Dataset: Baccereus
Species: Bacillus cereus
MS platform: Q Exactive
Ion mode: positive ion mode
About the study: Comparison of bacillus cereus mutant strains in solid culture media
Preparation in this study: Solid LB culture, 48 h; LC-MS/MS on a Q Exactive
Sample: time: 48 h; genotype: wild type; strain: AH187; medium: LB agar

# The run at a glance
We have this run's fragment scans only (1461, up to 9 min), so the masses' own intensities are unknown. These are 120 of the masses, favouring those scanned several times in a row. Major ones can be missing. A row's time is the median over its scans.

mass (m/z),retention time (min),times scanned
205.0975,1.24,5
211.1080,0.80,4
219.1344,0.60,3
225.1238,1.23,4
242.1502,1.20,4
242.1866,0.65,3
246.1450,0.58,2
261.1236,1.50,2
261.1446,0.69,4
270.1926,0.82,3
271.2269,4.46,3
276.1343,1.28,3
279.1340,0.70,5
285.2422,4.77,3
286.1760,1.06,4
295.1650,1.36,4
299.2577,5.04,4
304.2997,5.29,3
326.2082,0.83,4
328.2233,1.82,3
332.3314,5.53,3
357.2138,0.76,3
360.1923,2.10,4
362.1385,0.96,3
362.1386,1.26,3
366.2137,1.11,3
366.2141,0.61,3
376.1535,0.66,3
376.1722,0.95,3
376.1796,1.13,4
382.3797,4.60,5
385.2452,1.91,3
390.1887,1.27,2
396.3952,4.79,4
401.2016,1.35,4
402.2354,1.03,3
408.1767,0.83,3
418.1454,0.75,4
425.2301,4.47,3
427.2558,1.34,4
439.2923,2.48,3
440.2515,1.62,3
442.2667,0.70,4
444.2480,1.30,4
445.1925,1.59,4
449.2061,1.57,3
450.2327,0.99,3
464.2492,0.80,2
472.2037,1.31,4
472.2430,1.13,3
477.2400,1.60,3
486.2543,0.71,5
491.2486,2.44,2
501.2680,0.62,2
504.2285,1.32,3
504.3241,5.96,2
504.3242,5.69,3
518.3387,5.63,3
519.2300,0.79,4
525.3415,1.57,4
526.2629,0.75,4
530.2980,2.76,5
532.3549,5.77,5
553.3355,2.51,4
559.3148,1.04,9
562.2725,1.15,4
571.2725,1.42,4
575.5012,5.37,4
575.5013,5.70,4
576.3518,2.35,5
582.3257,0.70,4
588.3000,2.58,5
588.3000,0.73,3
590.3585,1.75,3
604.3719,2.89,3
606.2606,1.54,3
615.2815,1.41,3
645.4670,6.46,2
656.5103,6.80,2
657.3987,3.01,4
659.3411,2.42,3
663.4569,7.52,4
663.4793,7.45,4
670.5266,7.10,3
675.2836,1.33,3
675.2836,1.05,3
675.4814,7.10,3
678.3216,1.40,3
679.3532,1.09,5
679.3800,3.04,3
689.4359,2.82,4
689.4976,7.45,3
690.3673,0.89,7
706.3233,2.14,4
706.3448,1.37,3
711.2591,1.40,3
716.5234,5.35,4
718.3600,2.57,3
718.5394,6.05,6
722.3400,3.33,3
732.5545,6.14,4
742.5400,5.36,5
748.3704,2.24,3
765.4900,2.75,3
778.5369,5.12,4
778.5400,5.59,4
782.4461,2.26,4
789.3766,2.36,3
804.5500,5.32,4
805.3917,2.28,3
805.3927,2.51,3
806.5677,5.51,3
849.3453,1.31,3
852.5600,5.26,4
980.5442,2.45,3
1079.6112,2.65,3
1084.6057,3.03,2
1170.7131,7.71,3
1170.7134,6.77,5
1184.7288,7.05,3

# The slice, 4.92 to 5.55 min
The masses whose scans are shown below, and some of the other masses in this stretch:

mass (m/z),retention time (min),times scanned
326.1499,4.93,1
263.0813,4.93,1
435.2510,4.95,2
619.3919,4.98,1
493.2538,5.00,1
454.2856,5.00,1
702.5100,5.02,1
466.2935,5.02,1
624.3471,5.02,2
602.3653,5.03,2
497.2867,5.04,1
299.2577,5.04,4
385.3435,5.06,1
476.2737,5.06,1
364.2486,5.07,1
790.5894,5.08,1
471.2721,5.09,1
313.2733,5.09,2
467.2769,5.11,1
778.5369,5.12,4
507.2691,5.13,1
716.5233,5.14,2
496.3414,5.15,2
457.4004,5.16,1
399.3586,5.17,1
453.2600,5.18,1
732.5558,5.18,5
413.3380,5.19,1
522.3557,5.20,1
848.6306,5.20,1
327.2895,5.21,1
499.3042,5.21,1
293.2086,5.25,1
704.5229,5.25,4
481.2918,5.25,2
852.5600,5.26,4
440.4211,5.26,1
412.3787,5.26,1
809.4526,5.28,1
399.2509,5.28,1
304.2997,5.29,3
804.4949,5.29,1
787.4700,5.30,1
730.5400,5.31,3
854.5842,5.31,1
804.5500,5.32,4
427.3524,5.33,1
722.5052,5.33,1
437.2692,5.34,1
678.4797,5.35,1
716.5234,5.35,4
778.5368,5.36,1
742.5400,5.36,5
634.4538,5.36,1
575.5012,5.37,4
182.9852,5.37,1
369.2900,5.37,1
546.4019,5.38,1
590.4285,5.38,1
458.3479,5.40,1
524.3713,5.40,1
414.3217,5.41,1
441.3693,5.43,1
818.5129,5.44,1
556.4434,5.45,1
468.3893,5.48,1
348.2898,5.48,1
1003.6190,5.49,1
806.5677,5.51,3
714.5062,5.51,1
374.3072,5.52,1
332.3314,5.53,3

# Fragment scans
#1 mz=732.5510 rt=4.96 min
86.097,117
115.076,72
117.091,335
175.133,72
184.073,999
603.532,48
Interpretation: Level 3: PC 32:1 | C40H78NO8P | [M+H]+.
Fragment ions: 86.097 C5H12N+; 115.076 C6H11O2+; 117.091 C6H13O2+; 175.133 C9H19O3+; 184.073 C5H15NO4P+

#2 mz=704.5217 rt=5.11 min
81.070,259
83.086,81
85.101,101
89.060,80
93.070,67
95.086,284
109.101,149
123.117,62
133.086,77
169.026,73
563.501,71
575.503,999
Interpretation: The ion is C38H75NO8P+. Likely class: Glycerophospholipids.
Fragment ions: 81.070 C6H9+; 83.086 C6H11+; 85.101 C6H13+; 93.070 C7H9+; 95.086 C7H11+; 109.101 C8H13+; 123.117 C9H15+; 169.026 C4H10O5P+; 563.501 C36H67O4+ (C2H8NO4P lost); 575.503 C37H67O4+

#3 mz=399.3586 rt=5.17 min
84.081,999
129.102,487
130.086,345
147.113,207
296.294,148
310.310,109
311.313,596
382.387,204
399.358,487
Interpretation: [M+H]+ of C23H46N2O3; a weak lead is Lys-C17:0, CCCCCCCCCCCCCCCCC(=O)NC(CCCCN)C(=O)O or something close to it. This structure is predicted, not taken from a compound database. Likely class: Carboxylic acids and derivatives.
Fragment ions: 84.081 C5H10N+; 129.102 C6H13N2O+; 130.086 C6H12NO2+; 147.113 C6H15N2O2+; 296.294 C19H38NO+ (C4H9NO2 lost); 310.310 C20H40NO+ (C3H7NO2 lost); 399.358 precursor

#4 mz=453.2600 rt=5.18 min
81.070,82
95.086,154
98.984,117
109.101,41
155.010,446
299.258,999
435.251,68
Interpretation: Tentative composition C21H42O8P+. Likely class: Glycerophospholipids.
Fragment ions: 81.070 C6H9+; 95.086 C7H11+; 98.984 H4O4P+; 109.101 C8H13+; 155.010 C3H8O5P+; 299.258 C18H35O3+ (C3H7O5P lost); 435.251 C21H40O7P+ (H2O lost)

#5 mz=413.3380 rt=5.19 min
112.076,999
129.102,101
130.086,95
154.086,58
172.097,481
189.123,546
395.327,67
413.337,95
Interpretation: C23H45N2O4+; most likely C23H44N2O4 as [M+H]+. No structure assigned. Likely class: Carboxylic acids and derivatives.
Ranked candidates for C23H44N2O4 [M+H]+: CCCCCCCCCCCCCCC(=O)NCCCCC(NC(C)=O)C(=O)O (in silico) 0.13; something else 0.87
Fragment ions: 112.076 C6H10NO+; 129.102 C6H13N2O+; 130.086 C6H12NO2+; 154.086 C8H12NO2+; 172.097 C8H14NO3+; 189.123 C8H17N2O3+; 395.327 C23H43N2O3+ (H2O lost); 413.337 precursor

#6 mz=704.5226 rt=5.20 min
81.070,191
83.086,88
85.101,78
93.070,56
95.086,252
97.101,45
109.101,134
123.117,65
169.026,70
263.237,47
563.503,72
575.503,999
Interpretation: The ion is C38H75NO8P+. Likely class: Glycerophospholipids.
Fragment ions: 81.070 C6H9+; 83.086 C6H11+; 85.101 C6H13+; 93.070 C7H9+; 95.086 C7H11+; 97.101 C7H13+; 109.101 C8H13+; 123.117 C9H15+; 169.026 C4H10O5P+; 263.237 C18H31O+; 563.503 C36H67O4+ (C2H8NO4P lost); 575.503 C37H67O4+

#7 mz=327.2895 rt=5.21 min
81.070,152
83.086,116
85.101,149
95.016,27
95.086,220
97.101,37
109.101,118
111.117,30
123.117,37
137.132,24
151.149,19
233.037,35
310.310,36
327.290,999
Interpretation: The ion is C20H39O3+.
Fragment ions: 81.070 C6H9+; 83.086 C6H11+; 85.101 C6H13+; 95.086 C7H11+; 97.101 C7H13+; 109.101 C8H13+; 111.117 C8H15+; 123.117 C9H15+; 137.132 C10H17+ (C10H22O3 lost); 327.290 precursor

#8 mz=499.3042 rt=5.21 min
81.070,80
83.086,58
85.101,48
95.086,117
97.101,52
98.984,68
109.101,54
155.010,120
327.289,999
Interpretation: A weak lead: LPG 17:0, C23H47O9P, [M+H]+.
Fragment ions: 81.070 C6H9+; 83.086 C6H11+; 85.101 C6H13+; 95.086 C7H11+; 97.101 C7H13+; 98.984 H4O4P+; 109.101 C8H13+; 155.010 C3H8O5P+; 327.289 C20H39O3+ (C3H9O6P lost)

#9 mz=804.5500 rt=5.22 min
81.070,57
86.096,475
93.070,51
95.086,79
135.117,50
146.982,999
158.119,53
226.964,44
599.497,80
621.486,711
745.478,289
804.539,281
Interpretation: C44H80NNaO8P+; most likely C44H80NO8P as [M+Na]+. No structure assigned. Likely class: Glycerophospholipids.
Fragment ions: 81.070 C6H9+; 86.096 C5H12N+; 93.070 C7H9+; 95.086 C7H11+; 135.117 C10H15+; 146.982 C2H5NaO4P+; 745.478 C41H71NaO8P+ (C3H9N lost)

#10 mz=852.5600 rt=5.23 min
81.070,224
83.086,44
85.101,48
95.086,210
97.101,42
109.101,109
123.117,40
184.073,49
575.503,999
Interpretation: PI 34:2, C43H79O13P, [M+NH4]+; phosphatidylinositol by its class-specific fragments.
Fragment ions: 81.070 C6H9+; 83.086 C6H11+; 85.101 C6H13+; 95.086 C7H11+; 97.101 C7H13+; 109.101 C8H13+; 123.117 C9H15+; 575.503 C37H67O4+

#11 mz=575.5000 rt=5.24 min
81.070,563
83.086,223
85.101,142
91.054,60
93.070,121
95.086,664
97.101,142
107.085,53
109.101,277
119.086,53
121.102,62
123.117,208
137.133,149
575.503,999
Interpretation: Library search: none. No formula scored well. Low-mass fragments fit 137.133 C10H17+, 123.117 C9H15+, 121.102 C9H13+, 119.086 C9H11+, 109.101 C8H13+, 107.085 C8H11+, 97.101 C7H13+, 95.086 C7H11+, 93.070 C7H9+, 91.054 C7H7+, 85.101 C6H13+, 83.086 C6H11+, 81.070 C6H9+.

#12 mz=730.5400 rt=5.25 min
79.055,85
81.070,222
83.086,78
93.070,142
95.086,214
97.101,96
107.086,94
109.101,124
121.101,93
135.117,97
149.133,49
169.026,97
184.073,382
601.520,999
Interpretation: C40H77NO8P+; most likely C40H76NO8P as [M+H]+. No structure assigned. Likely class: Glycerophospholipids.
Ranked candidates for C40H73O8P [M+NH4]+: CCC=CCC=CCC=CCCCCCCCC(=O)OC(COC(=O)CCCCCCCCCCCCCCCCC)COP(=O)(O)OC 0.19; something else 0.81
Fragment ions: 79.055 C6H7+; 81.070 C6H9+; 83.086 C6H11+; 93.070 C7H9+; 95.086 C7H11+; 97.101 C7H13+; 107.086 C8H11+; 109.101 C8H13+; 121.101 C9H13+; 135.117 C10H15+; 149.133 C11H17+; 169.026 C4H10O5P+; 184.073 C5H15NO4P+; 601.520 C39H69O4+

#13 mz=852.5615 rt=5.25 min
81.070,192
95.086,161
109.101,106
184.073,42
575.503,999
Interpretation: Lipid: PI 34:2 (C43H79O13P, [M+NH4]+).
Fragment ions: 81.070 C6H9+; 95.086 C7H11+; 109.101 C8H13+; 575.503 C37H67O4+

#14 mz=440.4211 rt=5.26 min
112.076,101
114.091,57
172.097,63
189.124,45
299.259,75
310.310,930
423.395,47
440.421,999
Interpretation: C26H54N3O2+ fits the precursor's mass; [M+H]+ of C26H53N3O2. Structure not assigned.
Fragment ions: 112.076 C6H10NO+; 114.091 C6H12NO+; 310.310 C20H40NO+ (C6H14N2O lost); 423.395 C26H51N2O2+ (NH3 lost); 440.421 precursor

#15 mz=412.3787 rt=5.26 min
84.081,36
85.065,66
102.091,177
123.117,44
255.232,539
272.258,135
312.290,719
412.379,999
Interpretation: C25H50NO3+; most likely C25H49NO3 as [M+H]+. No structure assigned. Likely class: Fatty Acyls.
Ranked candidates for C25H49NO3 [M+H]+: CCCCCCCCCCCCCC(=O)OCCN1C(C)(C)CC(O)CC1(C)C (in silico) 0.18; something else 0.82
Fragment ions: 84.081 C5H10N+; 85.065 C5H9O+; 102.091 C5H12NO+; 123.117 C9H15+; 255.232 C16H31O2+ (C9H19NO lost); 272.258 C16H34NO2+ (C9H16O lost); 312.290 C19H38NO2+ (C6H12O lost); 412.379 precursor

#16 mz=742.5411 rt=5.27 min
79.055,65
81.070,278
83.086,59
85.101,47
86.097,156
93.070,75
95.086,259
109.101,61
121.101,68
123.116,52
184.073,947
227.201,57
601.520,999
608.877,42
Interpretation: The ion is C41H77NO8P+. Likely class: Glycerophospholipids.
Fragment ions: 79.055 C6H7+; 81.070 C6H9+; 83.086 C6H11+; 85.101 C6H13+; 86.097 C5H12N+; 93.070 C7H9+; 95.086 C7H11+; 109.101 C8H13+; 121.101 C9H13+; 123.116 C9H15+; 184.073 C5H15NO4P+; 227.201 C14H27O2+; 601.520 C39H69O4+ (C2H8NO4P lost)

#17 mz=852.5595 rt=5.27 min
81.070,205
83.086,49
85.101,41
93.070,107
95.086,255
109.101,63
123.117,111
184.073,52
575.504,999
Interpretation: phosphatidylinositol; PI 34:2; C43H79O13P; [M+NH4]+.
Fragment ions: 81.070 C6H9+; 83.086 C6H11+; 85.101 C6H13+; 93.070 C7H9+; 95.086 C7H11+; 109.101 C8H13+; 123.117 C9H15+; 575.504 C37H67O4+

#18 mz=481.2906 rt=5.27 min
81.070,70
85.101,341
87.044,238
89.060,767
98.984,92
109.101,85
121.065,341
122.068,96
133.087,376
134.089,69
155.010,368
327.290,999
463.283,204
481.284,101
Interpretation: Comes out with scan 8, and together they fit one molecule, C23H47O9P, as [M+H]+ there and [M+H-H2O]+ here. The ion is then C23H46O8P+.
Fragment ions: 81.070 C6H9+; 85.101 C6H13+; 87.044 C4H7O2+; 89.060 C4H9O2+; 98.984 H4O4P+; 109.101 C8H13+; 121.065 C8H9O+; 133.087 C6H13O3+; 155.010 C3H8O5P+; 327.290 C20H39O3+ (C3H7O5P lost); 463.283 C23H44O7P+ (H2O lost)

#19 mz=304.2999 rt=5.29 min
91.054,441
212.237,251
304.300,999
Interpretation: The ion is C21H38N+. Likely class: Benzene and substituted derivatives.
Fragment ions: 91.054 C7H7+; 212.237 C14H30N+ (C7H8 lost); 304.300 precursor

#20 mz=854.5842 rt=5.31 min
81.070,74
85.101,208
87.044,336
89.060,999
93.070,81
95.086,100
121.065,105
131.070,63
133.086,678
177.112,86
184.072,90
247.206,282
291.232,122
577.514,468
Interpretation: [M+NH4]+ of C43H80O15; best candidate, uncertain: CCCCCCCCCc1ccc(OCCOCCOCCOCCOCCOCCOCCOCCOCCOCCOCCOCCOCCOCCO)cc1.
Ranked candidates for C43H80O15 [M+NH4]+: CCCCCCCCCc1ccc(OCCOCCOCCOCCOCCOCCOCCOCCOCCOCCOCCOCCOCCOCCO)cc1 0.50; CCCCCCC(C)(C)c1ccc(OCCOCCOCCOCCOCCOCCOCCOCCOCCOCCOCCOCCOCCOCCO)cc1 0.05; something else 0.45
Fragment ions: 81.070 C6H9+; 85.101 C6H13+; 87.044 C4H7O2+; 89.060 C4H9O2+; 93.070 C7H9+; 95.086 C7H11+; 121.065 C8H9O+; 131.070 C6H11O3+; 133.086 C6H13O3+; 177.112 C8H17O4+; 247.206 C17H27O+; 291.232 C19H31O2+

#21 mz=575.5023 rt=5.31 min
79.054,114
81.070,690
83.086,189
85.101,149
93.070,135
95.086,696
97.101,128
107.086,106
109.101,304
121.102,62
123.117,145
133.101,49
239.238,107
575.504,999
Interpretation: Tentative composition C37H67O4+. This spectrum alone may not be enough to confirm it.
Fragment ions: 79.054 C6H7+; 81.070 C6H9+; 83.086 C6H11+; 85.101 C6H13+; 93.070 C7H9+; 95.086 C7H11+; 97.101 C7H13+; 107.086 C8H11+; 109.101 C8H13+; 121.102 C9H13+; 123.117 C9H15+; 133.101 C10H13+; 239.238 C16H31O+; 575.504 precursor

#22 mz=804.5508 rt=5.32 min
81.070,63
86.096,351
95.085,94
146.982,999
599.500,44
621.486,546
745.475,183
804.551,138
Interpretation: A weak lead: PC 36:4, C44H80NO8P, [M+Na]+.
Fragment ions: 81.070 C6H9+; 86.096 C5H12N+; 95.085 C7H11+; 146.982 C2H5NaO4P+; 599.500 C37H68NaO4+; 745.475 C41H71NaO8P+ (C3H9N lost); 804.551 precursor

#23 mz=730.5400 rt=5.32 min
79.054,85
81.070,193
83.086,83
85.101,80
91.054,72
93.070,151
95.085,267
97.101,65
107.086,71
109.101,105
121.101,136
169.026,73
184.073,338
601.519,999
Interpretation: C40H77NO8P+; most likely C40H76NO8P as [M+H]+. No structure assigned. Likely class: Glycerophospholipids.
Ranked candidates for C40H73O8P [M+NH4]+: CCC=CCC=CCC=CCCCCCCCC(=O)OC(COC(=O)CCCCCCCCCCCCCCCCC)COP(=O)(O)OC 0.19; something else 0.81
Fragment ions: 79.054 C6H7+; 81.070 C6H9+; 83.086 C6H11+; 85.101 C6H13+; 91.054 C7H7+; 93.070 C7H9+; 95.085 C7H11+; 97.101 C7H13+; 107.086 C8H11+; 109.101 C8H13+; 121.101 C9H13+; 169.026 C4H10O5P+; 184.073 C5H15NO4P+; 601.519 C39H69O4+

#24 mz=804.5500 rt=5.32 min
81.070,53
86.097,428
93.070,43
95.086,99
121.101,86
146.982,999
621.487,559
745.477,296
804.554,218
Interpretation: A weak lead: PC 36:4, C44H80NO8P, [M+Na]+.
Fragment ions: 81.070 C6H9+; 86.097 C5H12N+; 93.070 C7H9+; 95.086 C7H11+; 121.101 C9H13+; 146.982 C2H5NaO4P+; 745.477 C41H71NaO8P+ (C3H9N lost); 804.554 precursor

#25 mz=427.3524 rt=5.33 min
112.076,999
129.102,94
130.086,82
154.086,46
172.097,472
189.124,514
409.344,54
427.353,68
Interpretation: C24H47N2O4+; most likely C24H46N2O4 as [M+H]+. No structure assigned.
Ranked candidates for C24H46N2O4 [M+H]+: 2-acetamido-6-(hexadecanoylamino)hexanoic acid, CCCCCCCCCCCCCCCC(=O)NCCCCC(NC(C)=O)C(=O)O 0.43; 6-acetamido-2-(hexadecanoylamino)hexanoic acid, CCCCCCCCCCCCCCCC(=O)NC(CCCCNC(C)=O)C(=O)O 0.15; 6-(dodecanoylamino)-2-(hexanoylamino)hexanoic acid, CCCCCCCCCCCC(=O)NCCCCC(NC(=O)CCCCC)C(=O)O 0.13; something else 0.29
Fragment ions: 112.076 C6H10NO+; 129.102 C6H13N2O+; 130.086 C6H12NO2+; 154.086 C8H12NO2+; 172.097 C8H14NO3+; 189.124 C8H17N2O3+; 409.344 C24H45N2O3+ (H2O lost); 427.353 precursor

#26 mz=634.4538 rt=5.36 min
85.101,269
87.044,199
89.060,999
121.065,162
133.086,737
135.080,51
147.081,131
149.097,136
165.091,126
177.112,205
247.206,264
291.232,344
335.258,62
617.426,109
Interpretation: Formula C33H60O10, ion [M+NH4]+. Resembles Nonoxynol-9 (CCCCCCCCCc1ccc(OCCOCCOCCOCCOCCOCCOCCOCCOCCO)cc1) but not peak for peak; possibly an isomer. Belongs to Benzenoids / Phenol ethers.
Fragment ions: 85.101 C6H13+; 87.044 C4H7O2+; 89.060 C4H9O2+; 121.065 C8H9O+; 133.086 C6H13O3+; 135.080 C9H11O+; 147.081 C10H11O+; 149.097 C10H13O+; 165.091 C10H13O2+; 177.112 C8H17O4+; 247.206 C17H27O+; 291.232 C19H31O2+; 335.258 C21H35O3+; 617.426 C33H61O10+ (NH3 lost)

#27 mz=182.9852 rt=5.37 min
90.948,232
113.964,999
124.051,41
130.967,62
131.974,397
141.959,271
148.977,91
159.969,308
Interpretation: Probably not a sample metabolite as such: iron adduct ion, FeC5H7N2O2+.

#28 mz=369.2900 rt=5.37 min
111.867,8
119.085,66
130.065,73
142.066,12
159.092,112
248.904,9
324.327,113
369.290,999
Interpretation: Tentative composition C24H37N2O+.
Fragment ions: 119.085 C9H11+; 130.065 C9H8N+; 142.066 C10H8N+; 159.092 C10H11N2+; 369.290 precursor

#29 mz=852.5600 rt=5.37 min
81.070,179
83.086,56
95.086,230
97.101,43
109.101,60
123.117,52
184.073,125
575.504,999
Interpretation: [M+NH4]+ of PI 34:2, C43H79O13P (rule-based lipid annotation). Sum composition; the individual chains are not resolved.
Fragment ions: 81.070 C6H9+; 83.086 C6H11+; 95.086 C7H11+; 97.101 C7H13+; 109.101 C8H13+; 123.117 C9H15+; 575.504 C37H67O4+

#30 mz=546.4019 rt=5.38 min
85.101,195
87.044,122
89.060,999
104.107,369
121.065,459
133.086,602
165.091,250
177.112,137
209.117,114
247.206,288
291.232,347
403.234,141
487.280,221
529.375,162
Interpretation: The ion is C29H56NO8+. Likely class: Phenol ethers.
Fragment ions: 85.101 C6H13+; 87.044 C4H7O2+; 121.065 C8H9O+; 165.091 C10H13O2+; 209.117 C12H17O3+; 247.206 C17H27O+; 291.232 C19H31O2+; 403.234 C20H35O8+ (C9H21N lost); 529.375 C29H53O8+ (NH3 lost)

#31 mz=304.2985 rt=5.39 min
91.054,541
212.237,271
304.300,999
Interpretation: C21H38N+; most likely C21H38N as [M]+. No structure assigned. Likely class: Benzene and substituted derivatives.
Fragment ions: 91.054 C7H7+; 212.237 C14H30N+ (C7H8 lost); 304.300 precursor

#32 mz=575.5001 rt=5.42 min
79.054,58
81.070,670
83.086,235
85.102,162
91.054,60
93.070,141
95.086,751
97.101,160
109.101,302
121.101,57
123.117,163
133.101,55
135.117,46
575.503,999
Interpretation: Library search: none. Ranked ion formulas (unconfirmed): C32H67N2O6+ 0.50. Low-mass fragments fit 135.117 C10H15+, 133.101 C10H13+, 123.117 C9H15+, 121.101 C9H13+, 109.101 C8H13+, 97.101 C7H13+, 95.086 C7H11+, 93.070 C7H9+, 91.054 C7H7+, 85.102 C6H13+, 83.086 C6H11+, 81.070 C6H9+, 79.054 C6H7+.

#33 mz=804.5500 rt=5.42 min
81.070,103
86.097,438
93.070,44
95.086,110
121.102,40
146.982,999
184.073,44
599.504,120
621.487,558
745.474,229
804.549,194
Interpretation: A weak lead: PC 36:4, C44H80NO8P, [M+Na]+.
Fragment ions: 81.070 C6H9+; 86.097 C5H12N+; 93.070 C7H9+; 95.086 C7H11+; 121.102 C9H13+; 146.982 C2H5NaO4P+; 804.549 precursor

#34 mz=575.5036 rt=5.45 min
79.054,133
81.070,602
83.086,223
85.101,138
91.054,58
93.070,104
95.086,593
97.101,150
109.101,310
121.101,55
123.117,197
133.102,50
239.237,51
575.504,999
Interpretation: Tentative composition C37H67O4+. This spectrum alone may not be enough to confirm it.
Fragment ions: 79.054 C6H7+; 81.070 C6H9+; 83.086 C6H11+; 85.101 C6H13+; 91.054 C7H7+; 93.070 C7H9+; 95.086 C7H11+; 97.101 C7H13+; 109.101 C8H13+; 121.101 C9H13+; 123.117 C9H15+; 133.102 C10H13+; 239.237 C16H31O+; 575.504 precursor

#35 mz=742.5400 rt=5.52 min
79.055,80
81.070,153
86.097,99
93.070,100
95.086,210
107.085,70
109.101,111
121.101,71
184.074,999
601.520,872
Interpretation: The ion is C41H77NO8P+. Likely class: Glycerophospholipids.
Fragment ions: 79.055 C6H7+; 81.070 C6H9+; 86.097 C5H12N+; 93.070 C7H9+; 95.086 C7H11+; 107.085 C8H11+; 109.101 C8H13+; 121.101 C9H13+; 184.074 C5H15NO4P+; 601.520 C39H69O4+ (C2H8NO4P lost)

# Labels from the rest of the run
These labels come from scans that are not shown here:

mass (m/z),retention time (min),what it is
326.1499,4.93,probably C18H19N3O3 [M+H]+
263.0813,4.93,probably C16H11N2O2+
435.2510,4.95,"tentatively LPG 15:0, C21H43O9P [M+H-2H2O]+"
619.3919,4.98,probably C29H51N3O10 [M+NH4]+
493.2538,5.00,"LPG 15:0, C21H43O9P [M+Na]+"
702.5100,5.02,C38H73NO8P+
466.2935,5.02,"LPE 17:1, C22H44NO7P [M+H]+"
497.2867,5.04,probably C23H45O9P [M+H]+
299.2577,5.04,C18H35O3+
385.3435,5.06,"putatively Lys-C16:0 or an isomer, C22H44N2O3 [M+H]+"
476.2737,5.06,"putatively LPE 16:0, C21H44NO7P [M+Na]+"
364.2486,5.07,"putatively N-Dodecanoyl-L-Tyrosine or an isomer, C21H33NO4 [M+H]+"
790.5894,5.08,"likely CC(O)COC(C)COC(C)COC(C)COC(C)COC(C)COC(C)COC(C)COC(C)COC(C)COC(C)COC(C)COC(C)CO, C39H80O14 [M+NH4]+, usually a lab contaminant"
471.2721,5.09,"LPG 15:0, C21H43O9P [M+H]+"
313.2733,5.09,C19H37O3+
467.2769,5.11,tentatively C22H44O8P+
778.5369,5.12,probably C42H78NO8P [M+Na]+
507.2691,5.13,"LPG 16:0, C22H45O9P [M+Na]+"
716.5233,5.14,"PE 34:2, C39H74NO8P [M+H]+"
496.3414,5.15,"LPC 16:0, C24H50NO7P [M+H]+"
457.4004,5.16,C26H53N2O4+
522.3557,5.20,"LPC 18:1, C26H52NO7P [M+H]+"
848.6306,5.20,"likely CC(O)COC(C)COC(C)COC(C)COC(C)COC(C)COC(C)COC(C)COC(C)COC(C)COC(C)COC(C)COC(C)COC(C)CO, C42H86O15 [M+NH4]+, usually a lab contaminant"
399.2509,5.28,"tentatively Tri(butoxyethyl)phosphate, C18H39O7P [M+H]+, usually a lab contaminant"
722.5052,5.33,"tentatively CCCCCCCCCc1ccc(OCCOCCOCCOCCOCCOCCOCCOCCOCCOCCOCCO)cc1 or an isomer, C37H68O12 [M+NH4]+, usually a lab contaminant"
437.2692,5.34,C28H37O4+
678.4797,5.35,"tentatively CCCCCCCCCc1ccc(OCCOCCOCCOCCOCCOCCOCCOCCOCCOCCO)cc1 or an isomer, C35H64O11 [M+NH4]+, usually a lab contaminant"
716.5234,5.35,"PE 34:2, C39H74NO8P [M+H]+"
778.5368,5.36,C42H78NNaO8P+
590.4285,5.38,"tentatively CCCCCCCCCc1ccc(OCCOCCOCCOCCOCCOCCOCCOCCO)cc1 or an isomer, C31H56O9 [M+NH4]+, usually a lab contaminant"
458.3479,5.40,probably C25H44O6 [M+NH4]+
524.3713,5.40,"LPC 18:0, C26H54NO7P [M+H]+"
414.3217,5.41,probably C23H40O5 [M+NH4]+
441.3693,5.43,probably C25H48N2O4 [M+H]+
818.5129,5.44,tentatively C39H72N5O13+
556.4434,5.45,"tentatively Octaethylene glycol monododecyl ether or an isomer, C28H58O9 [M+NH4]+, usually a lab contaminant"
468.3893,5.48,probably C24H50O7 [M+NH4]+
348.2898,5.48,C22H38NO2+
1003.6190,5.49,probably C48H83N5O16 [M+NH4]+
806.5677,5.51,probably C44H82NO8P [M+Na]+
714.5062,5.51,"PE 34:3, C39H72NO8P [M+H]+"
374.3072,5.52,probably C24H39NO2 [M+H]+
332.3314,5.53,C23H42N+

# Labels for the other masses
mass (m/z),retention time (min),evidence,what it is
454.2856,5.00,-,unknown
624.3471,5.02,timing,probably [M+Na]+ of the molecule that gives 619.3919 (C29H51N3O10)
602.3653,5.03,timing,probably [M+H]+ of the molecule that gives 619.3919 (C29H51N3O10)
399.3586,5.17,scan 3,"tentatively Lys-C17:0 or an isomer, C23H46N2O3 [M+H]+"
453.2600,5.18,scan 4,tentatively C21H42O8P+
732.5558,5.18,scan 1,"PC 32:1, C40H78NO8P [M+H]+"
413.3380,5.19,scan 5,probably C23H44N2O4 [M+H]+
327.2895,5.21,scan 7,C20H39O3+
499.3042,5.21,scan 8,"tentatively LPG 17:0, C23H47O9P [M+H]+"
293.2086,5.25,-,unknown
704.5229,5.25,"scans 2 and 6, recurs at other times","C38H75NO8P+ (perhaps background, or a peak's tail)"
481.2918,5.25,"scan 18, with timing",probably [M+H-H2O]+ of the molecule that gives 499.3042 (tentatively LPG 17:0)
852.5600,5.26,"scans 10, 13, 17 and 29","PI 34:2, C43H79O13P [M+NH4]+"
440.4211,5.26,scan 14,probably C26H53N3O2 [M+H]+
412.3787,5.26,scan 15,probably C25H49NO3 [M+H]+
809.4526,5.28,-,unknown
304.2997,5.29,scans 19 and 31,probably C21H38N [M]+
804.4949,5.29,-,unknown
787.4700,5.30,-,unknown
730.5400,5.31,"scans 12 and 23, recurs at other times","probably C40H76NO8P [M+H]+ (perhaps background, or a peak's tail)"
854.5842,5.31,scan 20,"tentatively CCCCCCCCCc1ccc(OCCOCCOCCOCCOCCOCCOCCOCCOCCOCCOCCOCCOCCOCCO)cc1, C43H80O15 [M+NH4]+, usually a lab contaminant"
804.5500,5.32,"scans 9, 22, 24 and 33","tentatively PC 36:4, C44H80NO8P [M+Na]+"
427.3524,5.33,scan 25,probably C24H46N2O4 [M+H]+
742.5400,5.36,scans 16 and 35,C41H77NO8P+
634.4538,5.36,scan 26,"tentatively Nonoxynol-9 or an isomer, C33H60O10 [M+NH4]+, usually a lab contaminant"
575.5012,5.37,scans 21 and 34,tentatively C37H67O4+
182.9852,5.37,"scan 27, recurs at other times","probably an iron adduct ion (perhaps background, or a peak's tail)"
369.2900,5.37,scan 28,tentatively C24H37N2O+
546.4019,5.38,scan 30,"C29H56NO8+, in a PEG-type series, so probably a contaminant"

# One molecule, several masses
- At 4.98 min, 3 masses probably come from one molecule, C29H51N3O10: 619.3919 [M+NH4]+, 602.3653 [M+H]+ and 624.3471 [M+Na]+.
- At 5.21 min, 2 masses probably come from one molecule, tentatively LPG 17:0 (C23H47O9P): 499.3042 [M+H]+ and 481.2918 [M+H-H2O]+.